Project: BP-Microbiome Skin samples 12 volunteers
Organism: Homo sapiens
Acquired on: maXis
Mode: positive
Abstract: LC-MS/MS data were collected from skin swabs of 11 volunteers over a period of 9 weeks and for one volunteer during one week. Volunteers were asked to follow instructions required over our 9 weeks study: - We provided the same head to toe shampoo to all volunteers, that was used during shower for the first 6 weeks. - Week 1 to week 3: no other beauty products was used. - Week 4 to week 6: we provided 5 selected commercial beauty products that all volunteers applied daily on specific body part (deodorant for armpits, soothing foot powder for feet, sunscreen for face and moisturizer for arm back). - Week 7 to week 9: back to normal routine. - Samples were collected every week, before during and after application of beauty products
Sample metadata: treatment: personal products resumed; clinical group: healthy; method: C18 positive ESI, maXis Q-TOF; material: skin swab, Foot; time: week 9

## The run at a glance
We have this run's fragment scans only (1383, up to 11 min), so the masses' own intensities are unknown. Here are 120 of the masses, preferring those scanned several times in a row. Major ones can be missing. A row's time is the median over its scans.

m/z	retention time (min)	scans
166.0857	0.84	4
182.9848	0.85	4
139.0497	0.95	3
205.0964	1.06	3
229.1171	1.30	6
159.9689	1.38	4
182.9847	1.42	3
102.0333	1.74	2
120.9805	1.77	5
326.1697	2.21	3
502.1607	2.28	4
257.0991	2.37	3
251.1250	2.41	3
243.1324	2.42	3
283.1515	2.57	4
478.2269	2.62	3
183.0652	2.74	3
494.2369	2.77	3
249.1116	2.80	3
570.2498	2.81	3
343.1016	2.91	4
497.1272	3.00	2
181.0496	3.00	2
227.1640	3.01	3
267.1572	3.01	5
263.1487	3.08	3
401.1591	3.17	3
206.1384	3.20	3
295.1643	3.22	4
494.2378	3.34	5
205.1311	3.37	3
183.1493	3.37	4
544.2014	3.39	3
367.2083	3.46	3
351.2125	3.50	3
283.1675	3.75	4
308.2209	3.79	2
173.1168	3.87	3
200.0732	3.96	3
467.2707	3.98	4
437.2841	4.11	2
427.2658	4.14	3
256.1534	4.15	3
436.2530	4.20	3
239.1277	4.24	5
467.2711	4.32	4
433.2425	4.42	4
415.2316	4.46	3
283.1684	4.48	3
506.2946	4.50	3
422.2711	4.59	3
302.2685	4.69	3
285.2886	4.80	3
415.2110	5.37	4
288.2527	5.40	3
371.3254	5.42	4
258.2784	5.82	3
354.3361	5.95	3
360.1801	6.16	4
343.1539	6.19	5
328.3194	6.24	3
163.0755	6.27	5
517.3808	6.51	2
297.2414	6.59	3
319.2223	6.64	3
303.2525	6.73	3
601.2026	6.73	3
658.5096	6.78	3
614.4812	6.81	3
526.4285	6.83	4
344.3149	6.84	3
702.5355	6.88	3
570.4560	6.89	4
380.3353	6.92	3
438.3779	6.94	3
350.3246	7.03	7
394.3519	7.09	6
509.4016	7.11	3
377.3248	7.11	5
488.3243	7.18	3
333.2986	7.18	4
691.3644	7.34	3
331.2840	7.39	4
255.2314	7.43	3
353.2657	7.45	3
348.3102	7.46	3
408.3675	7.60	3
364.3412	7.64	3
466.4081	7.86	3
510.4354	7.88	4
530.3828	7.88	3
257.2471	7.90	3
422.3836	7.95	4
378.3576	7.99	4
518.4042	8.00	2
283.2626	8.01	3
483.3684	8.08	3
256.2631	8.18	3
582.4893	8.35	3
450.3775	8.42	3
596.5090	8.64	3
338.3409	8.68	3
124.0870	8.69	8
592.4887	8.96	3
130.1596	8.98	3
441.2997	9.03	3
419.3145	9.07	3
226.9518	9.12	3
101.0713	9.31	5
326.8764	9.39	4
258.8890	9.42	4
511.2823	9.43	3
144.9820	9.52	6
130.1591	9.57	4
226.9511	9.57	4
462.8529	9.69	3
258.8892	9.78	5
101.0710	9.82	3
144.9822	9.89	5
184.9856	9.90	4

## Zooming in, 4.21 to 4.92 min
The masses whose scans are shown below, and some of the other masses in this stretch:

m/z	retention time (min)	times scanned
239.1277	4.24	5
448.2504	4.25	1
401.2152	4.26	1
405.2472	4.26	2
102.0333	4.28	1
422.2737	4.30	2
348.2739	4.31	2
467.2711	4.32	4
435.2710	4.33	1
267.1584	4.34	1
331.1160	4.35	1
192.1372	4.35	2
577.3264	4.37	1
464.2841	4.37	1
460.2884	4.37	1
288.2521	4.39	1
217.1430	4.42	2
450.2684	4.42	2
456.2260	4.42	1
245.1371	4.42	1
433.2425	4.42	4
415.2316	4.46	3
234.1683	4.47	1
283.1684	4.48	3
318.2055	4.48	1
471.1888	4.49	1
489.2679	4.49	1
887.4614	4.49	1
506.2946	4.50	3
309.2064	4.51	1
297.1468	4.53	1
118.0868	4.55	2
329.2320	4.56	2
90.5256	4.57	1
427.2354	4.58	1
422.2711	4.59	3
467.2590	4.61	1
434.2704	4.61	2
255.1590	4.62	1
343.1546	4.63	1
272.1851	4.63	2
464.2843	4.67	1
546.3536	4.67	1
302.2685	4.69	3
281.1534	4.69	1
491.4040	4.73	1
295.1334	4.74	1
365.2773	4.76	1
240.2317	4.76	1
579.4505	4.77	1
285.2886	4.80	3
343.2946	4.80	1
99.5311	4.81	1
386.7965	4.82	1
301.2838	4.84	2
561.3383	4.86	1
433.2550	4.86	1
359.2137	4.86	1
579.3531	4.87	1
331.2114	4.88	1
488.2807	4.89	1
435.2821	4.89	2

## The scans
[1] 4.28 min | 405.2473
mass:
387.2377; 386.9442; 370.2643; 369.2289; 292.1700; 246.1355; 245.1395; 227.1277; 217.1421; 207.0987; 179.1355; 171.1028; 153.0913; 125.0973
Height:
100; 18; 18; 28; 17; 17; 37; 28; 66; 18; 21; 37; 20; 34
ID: Ion formula probably C21H35F2O5+. A better scan would help confirm this.

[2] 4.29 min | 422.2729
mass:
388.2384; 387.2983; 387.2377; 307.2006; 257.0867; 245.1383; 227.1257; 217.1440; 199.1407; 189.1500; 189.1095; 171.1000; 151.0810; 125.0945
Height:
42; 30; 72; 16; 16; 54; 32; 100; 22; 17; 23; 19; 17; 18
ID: Ion formula probably C21H38F2NO5+. A better scan would help confirm this.

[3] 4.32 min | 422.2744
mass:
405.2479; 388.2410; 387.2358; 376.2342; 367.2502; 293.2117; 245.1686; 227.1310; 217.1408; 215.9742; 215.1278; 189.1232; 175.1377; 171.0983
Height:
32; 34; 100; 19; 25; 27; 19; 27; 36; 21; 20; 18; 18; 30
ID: Ion formula probably C21H38F2NO5+. A better scan would help confirm this.
Peaks: 171.0983: C10H13F2+ | 215.1278: C11H19O4+ | 217.1408: C12H19F2O+ | 387.2358: C21H33F2O4+ loss of H2O + NH3 | 405.2479: C21H35F2O5+ loss of NH3

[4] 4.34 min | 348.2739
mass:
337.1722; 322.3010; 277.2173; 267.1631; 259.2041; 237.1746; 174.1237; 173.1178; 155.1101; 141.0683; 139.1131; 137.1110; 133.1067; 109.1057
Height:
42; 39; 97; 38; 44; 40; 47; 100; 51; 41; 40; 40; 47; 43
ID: Ion formula probably C18H38NO5+. Some main peaks are unassigned, so the spectrum may be mixed.

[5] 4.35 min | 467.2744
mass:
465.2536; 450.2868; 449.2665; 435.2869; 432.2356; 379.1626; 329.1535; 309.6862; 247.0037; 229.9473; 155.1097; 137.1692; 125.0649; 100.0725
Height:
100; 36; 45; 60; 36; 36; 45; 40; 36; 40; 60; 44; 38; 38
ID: Neutral losses: H2O + NH3 to 432.2356.

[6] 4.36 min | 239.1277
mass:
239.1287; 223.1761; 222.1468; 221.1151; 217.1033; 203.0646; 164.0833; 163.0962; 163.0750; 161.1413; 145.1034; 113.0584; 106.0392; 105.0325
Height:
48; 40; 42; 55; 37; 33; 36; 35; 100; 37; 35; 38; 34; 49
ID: Ion formula probably C13H19O4+.

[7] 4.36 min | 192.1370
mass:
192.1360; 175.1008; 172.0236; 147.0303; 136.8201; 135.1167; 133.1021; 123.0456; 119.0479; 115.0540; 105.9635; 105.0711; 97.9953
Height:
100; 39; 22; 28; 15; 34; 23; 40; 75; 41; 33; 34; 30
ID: Fragments with one fitting formula: 135.1167 C10H15+.

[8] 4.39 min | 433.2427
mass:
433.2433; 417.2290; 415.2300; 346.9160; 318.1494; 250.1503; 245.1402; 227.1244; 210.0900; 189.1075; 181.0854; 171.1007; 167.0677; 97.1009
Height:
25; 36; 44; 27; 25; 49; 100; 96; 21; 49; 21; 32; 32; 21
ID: Ion formula C21H37O9+; adduct and structure open. A better scan would help confirm this. Some main peaks are unassigned, so the spectrum may be mixed.

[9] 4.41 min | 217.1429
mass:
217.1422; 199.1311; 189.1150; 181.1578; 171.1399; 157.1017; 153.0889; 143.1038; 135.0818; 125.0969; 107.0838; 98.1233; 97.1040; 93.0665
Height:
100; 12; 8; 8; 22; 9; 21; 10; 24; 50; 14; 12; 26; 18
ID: Ion formula C11H21O4+; adduct and structure open. A better scan would help confirm this.

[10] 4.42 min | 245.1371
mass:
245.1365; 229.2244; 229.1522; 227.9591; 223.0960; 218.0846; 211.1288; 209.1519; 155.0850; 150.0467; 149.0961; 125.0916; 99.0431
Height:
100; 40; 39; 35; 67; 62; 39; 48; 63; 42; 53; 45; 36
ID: Ion formula probably C12H21O5+. Possibly formed in the source. Some main peaks are unassigned, so the spectrum may be mixed.

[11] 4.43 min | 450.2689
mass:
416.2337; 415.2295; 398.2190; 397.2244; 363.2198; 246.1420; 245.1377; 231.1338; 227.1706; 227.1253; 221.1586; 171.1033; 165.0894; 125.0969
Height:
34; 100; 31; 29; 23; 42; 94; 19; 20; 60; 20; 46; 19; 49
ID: Ion formula C21H40NO9+; adduct and structure open. Likely class: Glycerolipids. A better scan would help confirm this.
Peaks: 125.0969: C8H13O+ | 165.0894: C10H13O2+ | 245.1377: C12H21O5+ | 397.2244: C21H33O7+ loss of 2 H2O + NH3 | 398.2190: C20H32NO7+ | 415.2295: C21H35O8+ loss of H2O + NH3

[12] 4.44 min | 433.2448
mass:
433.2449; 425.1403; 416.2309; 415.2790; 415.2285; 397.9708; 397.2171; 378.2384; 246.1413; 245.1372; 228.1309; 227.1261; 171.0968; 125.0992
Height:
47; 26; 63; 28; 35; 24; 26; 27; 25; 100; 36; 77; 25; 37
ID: Ion formula probably C21H37O9+. A better scan would help confirm this. Some main peaks are unassigned, so the spectrum may be mixed.

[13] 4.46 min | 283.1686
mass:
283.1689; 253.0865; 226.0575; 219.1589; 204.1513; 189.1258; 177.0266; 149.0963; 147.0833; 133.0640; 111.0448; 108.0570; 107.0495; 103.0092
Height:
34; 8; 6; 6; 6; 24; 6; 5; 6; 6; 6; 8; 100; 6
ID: Ion formula probably C19H23O2+. A better scan would help confirm this.
Peaks: 107.0495: C7H7O+ | 111.0448: C6H7O2+ | 133.0640: C9H9O+ | 149.0963: C10H13O+ | 189.1258: C13H17O+ loss of C6H6O | 283.1689: C19H23O2+ (precursor)

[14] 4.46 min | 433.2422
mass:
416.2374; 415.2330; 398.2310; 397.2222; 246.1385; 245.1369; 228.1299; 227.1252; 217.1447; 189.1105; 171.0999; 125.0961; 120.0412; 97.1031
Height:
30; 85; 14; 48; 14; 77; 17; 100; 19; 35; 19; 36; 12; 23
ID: Ion formula C21H37O9+; adduct and structure open. Likely class: Glycerolipids.
Peaks: 125.0961: C8H13O+ | 171.0999: C9H15O3+ | 189.1105: C9H17O4+ | 217.1447: C11H21O4+ | 245.1369: C12H21O5+ | 397.2222: C21H33O7+ loss of 2 H2O | 415.2330: C21H35O8+ loss of H2O

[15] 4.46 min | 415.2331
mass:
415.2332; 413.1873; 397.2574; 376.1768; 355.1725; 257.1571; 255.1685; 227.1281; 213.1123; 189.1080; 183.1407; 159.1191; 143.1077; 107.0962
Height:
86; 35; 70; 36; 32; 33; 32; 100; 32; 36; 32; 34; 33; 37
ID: Ion formula probably C21H35O8+. Possibly formed in the source. Some main peaks are unassigned, so the spectrum may be mixed.

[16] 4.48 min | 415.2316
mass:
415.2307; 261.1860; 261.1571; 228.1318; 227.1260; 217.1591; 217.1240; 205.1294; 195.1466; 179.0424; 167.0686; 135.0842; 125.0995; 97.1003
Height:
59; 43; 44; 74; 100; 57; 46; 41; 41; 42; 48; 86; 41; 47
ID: Ion formula probably C21H35O8+. This ion alone may not settle the call. Some main peaks are unassigned, so the spectrum may be mixed.

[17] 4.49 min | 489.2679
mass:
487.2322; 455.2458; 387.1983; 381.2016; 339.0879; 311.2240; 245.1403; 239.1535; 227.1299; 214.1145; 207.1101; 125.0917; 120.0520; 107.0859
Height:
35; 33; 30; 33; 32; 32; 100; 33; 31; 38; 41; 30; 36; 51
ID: The ion at 245.1403 would be the monomer if this is a proton-bound dimer. Fragments with one fitting formula: 107.0859 C8H11+.

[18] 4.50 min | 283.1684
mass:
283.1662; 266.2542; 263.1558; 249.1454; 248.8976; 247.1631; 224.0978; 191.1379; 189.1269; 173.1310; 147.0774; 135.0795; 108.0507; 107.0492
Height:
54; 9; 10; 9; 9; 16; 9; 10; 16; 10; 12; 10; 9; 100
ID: Ion formula probably C19H23O2+.
Peaks: 107.0492: C7H7O+ | 135.0795: C9H11O+ | 173.1310: C13H17+ | 189.1269: C13H17O+ loss of C6H6O | 283.1662: C19H23O2+ (precursor)

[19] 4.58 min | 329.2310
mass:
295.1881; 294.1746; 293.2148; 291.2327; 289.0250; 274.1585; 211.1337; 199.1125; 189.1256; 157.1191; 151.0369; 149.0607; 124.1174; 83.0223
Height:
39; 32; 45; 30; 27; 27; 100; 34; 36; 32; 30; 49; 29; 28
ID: Ion formula probably C18H33O5+. A better scan would help confirm this. Some main peaks are unassigned, so the spectrum may be mixed.

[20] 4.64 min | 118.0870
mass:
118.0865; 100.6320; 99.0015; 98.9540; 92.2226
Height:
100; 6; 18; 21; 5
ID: Ion formula probably C5H12NO2+. A better scan would help confirm this.

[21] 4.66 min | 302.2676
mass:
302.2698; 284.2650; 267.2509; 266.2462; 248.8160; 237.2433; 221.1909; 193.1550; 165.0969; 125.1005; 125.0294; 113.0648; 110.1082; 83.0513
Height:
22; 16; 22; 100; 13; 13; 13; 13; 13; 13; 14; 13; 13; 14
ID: Ion formula C17H36NO3+; adduct and structure open. A better scan would help confirm this. Some main peaks are unassigned, so the spectrum may be mixed.

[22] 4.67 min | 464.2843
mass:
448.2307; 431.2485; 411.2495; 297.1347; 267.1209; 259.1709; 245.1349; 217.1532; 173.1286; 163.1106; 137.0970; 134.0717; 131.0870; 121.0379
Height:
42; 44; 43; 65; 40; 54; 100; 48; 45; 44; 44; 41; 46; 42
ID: Fragments with one fitting formula: 137.0970 C9H13O+.

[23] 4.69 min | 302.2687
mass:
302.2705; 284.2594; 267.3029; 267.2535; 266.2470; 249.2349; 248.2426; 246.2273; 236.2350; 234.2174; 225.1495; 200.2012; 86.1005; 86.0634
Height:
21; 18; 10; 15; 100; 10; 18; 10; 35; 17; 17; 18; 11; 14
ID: Ion formula probably C17H36NO3+.
Peaks: 200.2012: C12H26NO+ | 236.2350: C16H30N+ | 266.2470: C17H32NO+ loss of 2 H2O | 284.2594: C17H34NO2+ loss of H2O | 302.2705: C17H36NO3+ (precursor)

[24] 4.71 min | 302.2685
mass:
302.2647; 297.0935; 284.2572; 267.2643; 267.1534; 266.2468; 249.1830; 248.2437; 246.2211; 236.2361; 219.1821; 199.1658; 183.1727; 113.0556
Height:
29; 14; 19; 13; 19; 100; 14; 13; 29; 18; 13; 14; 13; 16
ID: Ion formula probably C17H36NO3+.

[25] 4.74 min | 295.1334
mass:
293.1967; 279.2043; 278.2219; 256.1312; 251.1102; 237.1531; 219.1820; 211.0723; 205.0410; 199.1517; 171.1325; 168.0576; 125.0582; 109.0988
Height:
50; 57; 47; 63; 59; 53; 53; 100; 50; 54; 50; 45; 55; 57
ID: Ion formula probably C19H19O3+. This ion alone may not settle the call. Some main peaks are unassigned, so the spectrum may be mixed.

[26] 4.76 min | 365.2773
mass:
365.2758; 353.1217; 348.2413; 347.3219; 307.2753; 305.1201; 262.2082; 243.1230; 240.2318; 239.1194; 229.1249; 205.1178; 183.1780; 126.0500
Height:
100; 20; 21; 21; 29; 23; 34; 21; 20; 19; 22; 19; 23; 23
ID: Ion formula probably C19H38N2NaO3+. Some main peaks are unassigned, so the spectrum may be mixed.

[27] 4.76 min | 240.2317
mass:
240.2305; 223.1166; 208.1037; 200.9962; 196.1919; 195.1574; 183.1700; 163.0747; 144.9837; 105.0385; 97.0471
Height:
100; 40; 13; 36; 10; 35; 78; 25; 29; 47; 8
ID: Ion formula probably C15H30NO+. Possibly formed in the source. Some main peaks are unassigned, so the spectrum may be mixed.

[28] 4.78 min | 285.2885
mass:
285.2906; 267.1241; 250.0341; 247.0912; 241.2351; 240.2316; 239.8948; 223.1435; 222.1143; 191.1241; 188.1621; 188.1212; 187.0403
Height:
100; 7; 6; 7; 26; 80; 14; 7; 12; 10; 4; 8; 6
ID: Likely formula C17H36N2O ([M+H]+, ion C17H37N2O+). A better scan would help confirm this.
Structure candidates for C17H36N2O [M+H]+, most likely first: N-[2-(dimethylamino)ethyl]tridecanamide, CCCCCCCCCCCCC(=O)NCCN(C)C: 11% | N-[3-(Dimethylamino)propyl]dodecanamide, CCCCCCCCCCCC(=O)NCCCN(C)C: 7% | N-[3-(ethylamino)propyl]dodecanamide, CCCCCCCCCCCC(=O)NCCCNCC: 6% | N-[2-(ethylamino)ethyl]tridecanamide, CCCCCCCCCCCCC(=O)NCCNCC: 3% | none of these: 73%
Peaks: 240.2316: C15H30NO+ loss of C2H7N | 285.2906: C17H37N2O+ (precursor)

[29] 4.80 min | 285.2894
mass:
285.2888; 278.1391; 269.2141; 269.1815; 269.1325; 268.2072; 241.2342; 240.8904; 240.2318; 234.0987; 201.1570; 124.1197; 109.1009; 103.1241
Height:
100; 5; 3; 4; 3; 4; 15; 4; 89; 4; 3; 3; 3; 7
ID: Ion formula probably C17H37N2O+.
Structure candidates for C17H36N2O [M+H]+, most likely first: N-[3-(Dimethylamino)propyl]dodecanamide, CCCCCCCCCCCC(=O)NCCCN(C)C: 9% | N-[2-(dimethylamino)ethyl]tridecanamide, CCCCCCCCCCCCC(=O)NCCN(C)C: 9% | N-[3-(ethylamino)propyl]dodecanamide, CCCCCCCCCCCC(=O)NCCCNCC: 5% | none of these: 77%
Peaks: 103.1241: C5H15N2+ | 240.2318: C15H30NO+ loss of C2H7N | 285.2888: C17H37N2O+ (precursor)

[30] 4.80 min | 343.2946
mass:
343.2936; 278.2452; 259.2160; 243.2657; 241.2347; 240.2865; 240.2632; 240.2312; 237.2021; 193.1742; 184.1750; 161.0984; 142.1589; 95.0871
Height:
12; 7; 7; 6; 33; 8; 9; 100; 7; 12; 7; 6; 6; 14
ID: Ion formula probably C19H39N2O3+. Likely class: Carboxylic acids and derivatives.
Peaks: 142.1589: C9H20N+ | 240.2312: C15H30NO+ | 243.2657: C16H35O+ | 259.2160: C17H27N2+ | 278.2452: C18H32NO+ | 343.2936: C19H39N2O3+ (precursor)

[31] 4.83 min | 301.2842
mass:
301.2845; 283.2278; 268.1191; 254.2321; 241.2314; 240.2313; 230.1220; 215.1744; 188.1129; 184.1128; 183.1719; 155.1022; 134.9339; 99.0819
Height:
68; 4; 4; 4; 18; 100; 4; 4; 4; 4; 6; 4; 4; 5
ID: Likely formula C17H36N2O2 ([M+H]+, ion C17H37N2O2+). A better scan would help confirm this.
Structure candidates, most likely first: lauramidopropyl dimethylamine oxide, CCCCCCCCCCCC(=O)NCCC[N+](C)(C)[O-] as [M+H]+: 23% | N-[3-(2-aminoethoxy)propyl]dodecanamide, CCCCCCCCCCCC(=O)NCCCOCCN as [M+H]+: 6% | 3-(dodecanoylamino)propyl-hydroxy-dimethylazanium, CCCCCCCCCCCC(=O)NCCC[N+](C)(C)O as [M]+: 5% | N-[3-(1-hydroxyethylamino)propyl]dodecanamide, CCCCCCCCCCCC(=O)NCCCNC(C)O as [M+H]+: 4% | N-[3-(2-hydroxyethylamino)propyl]dodecanamide, CCCCCCCCCCCC(=O)NCCCNCCO as [M+H]+: 4% | none of these: 58%
Peaks: 215.1744: C11H23N2O2+ loss of C6H14 | 240.2313: C15H30NO+ loss of C2H7NO | 301.2845: C17H37N2O2+ (precursor)

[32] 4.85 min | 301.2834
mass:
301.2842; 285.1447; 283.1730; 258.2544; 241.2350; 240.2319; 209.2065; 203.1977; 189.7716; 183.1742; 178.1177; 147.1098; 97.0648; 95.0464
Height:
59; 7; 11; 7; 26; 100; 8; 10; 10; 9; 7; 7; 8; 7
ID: Likely formula C17H36N2O2 ([M+H]+, ion C17H37N2O2+). A better scan would help confirm this.
Structure candidates, most likely first: lauramidopropyl dimethylamine oxide, CCCCCCCCCCCC(=O)NCCC[N+](C)(C)[O-] as [M+H]+: 24% | N-[3-(1-hydroxyethylamino)propyl]dodecanamide, CCCCCCCCCCCC(=O)NCCCNC(C)O as [M+H]+: 7% | N-[3-(2-hydroxyethylamino)propyl]dodecanamide, CCCCCCCCCCCC(=O)NCCCNCCO as [M+H]+: 5% | N-[3-(2-aminoethoxy)propyl]dodecanamide, CCCCCCCCCCCC(=O)NCCCOCCN as [M+H]+: 5% | 3-(dodecanoylamino)propyl-hydroxy-dimethylazanium, CCCCCCCCCCCC(=O)NCCC[N+](C)(C)O as [M]+: 4% | none of these: 55%
Peaks: 97.0648: C6H9O+ | 183.1742: C12H23O+ | 240.2319: C15H30NO+ loss of C2H7NO | 301.2842: C17H37N2O2+ (precursor)

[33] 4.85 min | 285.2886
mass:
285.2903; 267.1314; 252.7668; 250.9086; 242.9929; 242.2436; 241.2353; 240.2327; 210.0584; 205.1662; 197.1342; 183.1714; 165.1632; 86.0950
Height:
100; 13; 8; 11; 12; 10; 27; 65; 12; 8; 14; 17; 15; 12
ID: Ion formula C17H37N2O+; adduct and structure open. A better scan would help confirm this.

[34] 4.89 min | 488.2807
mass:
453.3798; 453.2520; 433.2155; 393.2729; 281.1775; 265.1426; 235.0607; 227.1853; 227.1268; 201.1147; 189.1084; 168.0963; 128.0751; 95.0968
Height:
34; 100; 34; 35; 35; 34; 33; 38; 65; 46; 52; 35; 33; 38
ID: Ion formula probably C26H43KNO5+. This ion alone may not settle the call.

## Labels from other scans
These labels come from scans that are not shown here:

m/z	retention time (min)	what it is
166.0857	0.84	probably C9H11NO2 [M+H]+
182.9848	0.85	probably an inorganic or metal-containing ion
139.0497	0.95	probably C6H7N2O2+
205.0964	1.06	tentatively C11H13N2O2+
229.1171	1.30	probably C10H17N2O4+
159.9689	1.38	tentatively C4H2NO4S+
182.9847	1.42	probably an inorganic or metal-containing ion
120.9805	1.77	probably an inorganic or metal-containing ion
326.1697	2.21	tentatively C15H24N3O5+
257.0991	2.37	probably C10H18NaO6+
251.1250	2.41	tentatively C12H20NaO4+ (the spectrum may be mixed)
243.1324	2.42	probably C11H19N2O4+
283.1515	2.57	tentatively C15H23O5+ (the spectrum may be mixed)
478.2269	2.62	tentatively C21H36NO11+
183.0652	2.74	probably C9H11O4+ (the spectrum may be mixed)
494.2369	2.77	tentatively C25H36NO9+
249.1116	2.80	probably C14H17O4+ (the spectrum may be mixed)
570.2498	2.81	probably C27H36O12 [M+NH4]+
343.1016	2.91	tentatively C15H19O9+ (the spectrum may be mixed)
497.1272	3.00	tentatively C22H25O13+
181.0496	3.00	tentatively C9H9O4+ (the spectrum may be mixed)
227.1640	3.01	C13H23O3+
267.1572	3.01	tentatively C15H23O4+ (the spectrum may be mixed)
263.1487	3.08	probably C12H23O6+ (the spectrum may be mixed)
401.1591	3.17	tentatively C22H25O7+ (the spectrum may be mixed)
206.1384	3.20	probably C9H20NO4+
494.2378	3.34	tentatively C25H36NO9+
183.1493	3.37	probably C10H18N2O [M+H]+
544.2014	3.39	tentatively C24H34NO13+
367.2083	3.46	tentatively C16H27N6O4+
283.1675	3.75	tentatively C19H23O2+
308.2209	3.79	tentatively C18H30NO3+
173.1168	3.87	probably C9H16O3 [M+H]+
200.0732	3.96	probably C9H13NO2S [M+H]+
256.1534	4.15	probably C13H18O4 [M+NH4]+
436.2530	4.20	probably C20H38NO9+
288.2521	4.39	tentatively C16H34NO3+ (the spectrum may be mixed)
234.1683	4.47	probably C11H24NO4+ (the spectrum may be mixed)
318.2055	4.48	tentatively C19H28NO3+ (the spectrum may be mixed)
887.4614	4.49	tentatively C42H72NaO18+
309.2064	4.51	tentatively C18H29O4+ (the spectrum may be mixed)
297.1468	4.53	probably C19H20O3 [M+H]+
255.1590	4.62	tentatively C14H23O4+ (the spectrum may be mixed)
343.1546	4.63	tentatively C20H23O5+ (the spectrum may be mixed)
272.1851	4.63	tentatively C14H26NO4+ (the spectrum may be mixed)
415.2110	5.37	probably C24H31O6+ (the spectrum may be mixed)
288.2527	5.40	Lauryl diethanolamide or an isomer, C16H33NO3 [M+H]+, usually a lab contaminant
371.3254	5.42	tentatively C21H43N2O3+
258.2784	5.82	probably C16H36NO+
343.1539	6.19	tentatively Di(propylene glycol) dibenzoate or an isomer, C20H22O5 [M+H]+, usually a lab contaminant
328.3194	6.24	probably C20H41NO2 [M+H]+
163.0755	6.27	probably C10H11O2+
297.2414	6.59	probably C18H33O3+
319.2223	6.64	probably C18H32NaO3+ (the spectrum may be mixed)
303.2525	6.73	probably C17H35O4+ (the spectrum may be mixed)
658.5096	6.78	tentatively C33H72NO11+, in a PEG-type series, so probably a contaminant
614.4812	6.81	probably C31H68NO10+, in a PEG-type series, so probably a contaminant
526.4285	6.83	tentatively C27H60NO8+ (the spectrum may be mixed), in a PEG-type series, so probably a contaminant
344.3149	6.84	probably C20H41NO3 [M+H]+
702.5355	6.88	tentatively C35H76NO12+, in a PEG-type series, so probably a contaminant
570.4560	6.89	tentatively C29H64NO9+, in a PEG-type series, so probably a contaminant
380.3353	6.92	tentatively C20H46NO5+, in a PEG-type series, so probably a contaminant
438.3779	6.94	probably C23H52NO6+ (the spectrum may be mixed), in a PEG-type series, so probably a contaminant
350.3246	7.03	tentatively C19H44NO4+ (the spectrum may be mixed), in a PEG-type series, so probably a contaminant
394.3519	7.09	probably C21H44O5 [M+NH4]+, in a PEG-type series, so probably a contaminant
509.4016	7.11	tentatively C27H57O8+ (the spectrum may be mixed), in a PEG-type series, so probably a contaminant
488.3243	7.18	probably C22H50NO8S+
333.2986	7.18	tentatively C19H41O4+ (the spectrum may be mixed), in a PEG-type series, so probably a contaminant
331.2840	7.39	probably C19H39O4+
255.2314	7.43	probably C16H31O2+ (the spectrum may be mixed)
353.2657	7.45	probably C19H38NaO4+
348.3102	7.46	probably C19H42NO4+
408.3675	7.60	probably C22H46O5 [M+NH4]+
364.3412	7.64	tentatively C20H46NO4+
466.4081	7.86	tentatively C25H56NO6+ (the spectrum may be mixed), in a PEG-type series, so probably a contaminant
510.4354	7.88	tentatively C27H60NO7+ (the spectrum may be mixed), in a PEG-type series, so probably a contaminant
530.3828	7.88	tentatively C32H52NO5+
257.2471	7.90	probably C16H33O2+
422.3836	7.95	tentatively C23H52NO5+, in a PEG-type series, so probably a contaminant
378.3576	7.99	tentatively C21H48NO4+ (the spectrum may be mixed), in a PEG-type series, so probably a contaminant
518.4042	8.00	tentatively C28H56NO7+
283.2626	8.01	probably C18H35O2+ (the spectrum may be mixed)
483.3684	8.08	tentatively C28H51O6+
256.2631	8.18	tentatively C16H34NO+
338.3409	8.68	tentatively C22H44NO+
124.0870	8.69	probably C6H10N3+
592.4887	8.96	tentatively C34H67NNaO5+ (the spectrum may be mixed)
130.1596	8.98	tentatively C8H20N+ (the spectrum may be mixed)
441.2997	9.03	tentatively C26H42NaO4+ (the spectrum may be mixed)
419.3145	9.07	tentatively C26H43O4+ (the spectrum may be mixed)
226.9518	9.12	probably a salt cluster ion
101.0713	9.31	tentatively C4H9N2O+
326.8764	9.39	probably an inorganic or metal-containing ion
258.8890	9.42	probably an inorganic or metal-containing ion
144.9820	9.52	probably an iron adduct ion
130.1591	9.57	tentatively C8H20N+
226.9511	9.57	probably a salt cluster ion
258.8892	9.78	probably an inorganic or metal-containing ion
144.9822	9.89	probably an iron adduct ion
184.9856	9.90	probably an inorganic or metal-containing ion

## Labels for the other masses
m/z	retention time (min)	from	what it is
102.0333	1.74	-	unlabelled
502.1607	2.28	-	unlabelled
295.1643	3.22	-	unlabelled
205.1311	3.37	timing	probably [M+Na]+ of the molecule that gives 183.1493 (C10H18N2O)
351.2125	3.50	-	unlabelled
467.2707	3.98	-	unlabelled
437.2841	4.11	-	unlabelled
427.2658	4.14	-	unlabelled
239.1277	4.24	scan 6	tentatively C13H19O4+
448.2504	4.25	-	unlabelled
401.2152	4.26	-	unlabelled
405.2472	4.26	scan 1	tentatively C21H35F2O5+
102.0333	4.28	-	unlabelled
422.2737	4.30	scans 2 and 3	tentatively C21H38F2NO5+
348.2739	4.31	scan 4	tentatively C18H38NO5+ (the spectrum may be mixed)
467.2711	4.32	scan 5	unlabelled
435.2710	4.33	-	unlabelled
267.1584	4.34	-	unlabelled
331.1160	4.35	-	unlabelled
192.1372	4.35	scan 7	unlabelled
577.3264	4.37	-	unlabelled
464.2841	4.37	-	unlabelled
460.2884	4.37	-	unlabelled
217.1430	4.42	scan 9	probably C11H21O4+
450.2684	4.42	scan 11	probably C21H40NO9+
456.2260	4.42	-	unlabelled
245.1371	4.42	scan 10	tentatively C12H21O5+ (the spectrum may be mixed)
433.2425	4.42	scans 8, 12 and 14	probably C21H37O9+ (the spectrum may be mixed)
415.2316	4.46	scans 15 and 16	tentatively C21H35O8+ (the spectrum may be mixed)
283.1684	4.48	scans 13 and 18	tentatively C19H23O2+
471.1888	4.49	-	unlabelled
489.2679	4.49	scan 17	unlabelled
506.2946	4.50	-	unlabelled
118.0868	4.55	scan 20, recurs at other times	tentatively C5H12NO2+ (perhaps background, or a peak's tail)
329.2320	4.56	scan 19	tentatively C18H33O5+ (the spectrum may be mixed)
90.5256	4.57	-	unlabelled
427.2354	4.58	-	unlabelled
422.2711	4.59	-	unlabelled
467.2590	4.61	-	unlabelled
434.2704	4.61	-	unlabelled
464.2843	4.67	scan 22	unlabelled
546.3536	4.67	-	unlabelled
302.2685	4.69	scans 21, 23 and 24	probably C17H36NO3+ (the spectrum may be mixed)
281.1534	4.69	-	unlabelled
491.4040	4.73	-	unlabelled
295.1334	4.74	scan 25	tentatively C19H19O3+ (the spectrum may be mixed)
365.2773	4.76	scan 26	tentatively C19H38N2NaO3+ (the spectrum may be mixed)
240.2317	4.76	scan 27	tentatively C15H30NO+ (the spectrum may be mixed)
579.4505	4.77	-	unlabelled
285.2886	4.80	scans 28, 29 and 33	probably C17H36N2O [M+H]+
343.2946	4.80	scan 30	tentatively C19H39N2O3+
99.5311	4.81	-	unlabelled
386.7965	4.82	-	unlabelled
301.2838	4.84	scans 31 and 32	probably C17H36N2O2 [M+H]+
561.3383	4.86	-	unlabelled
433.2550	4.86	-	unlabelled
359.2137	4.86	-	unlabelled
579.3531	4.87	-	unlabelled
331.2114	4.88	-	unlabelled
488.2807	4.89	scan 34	tentatively C26H43KNO5+
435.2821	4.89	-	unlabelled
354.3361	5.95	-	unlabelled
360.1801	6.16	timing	probably [M+NH4]+ of the molecule that gives 343.1539 (tentatively Di(propylene glycol) dibenzoate or an isomer), usually a lab contaminant
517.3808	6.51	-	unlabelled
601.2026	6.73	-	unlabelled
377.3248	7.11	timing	probably [M+H]+ of the molecule that gives 394.3519 (C21H44O5), in a PEG-type series, so probably a contaminant
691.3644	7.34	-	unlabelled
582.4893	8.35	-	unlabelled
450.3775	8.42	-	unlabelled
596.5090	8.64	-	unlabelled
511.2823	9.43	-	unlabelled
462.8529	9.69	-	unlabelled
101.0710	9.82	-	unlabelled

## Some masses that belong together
- At 3.37 min, 2 masses probably come from one molecule, C10H18N2O: 183.1493 [M+H]+ and 205.1311 [M+Na]+.
- At 6.19 min, 2 masses probably come from one molecule, tentatively Di(propylene glycol) dibenzoate or an isomer (C20H22O5), usually a lab contaminant: 343.1539 [M+H]+ and 360.1801 [M+NH4]+.
- At 7.09 min, 2 masses probably come from one molecule, C21H44O5, in a PEG-type series, so probably a contaminant: 394.3519 [M+NH4]+ and 377.3248 [M+H]+.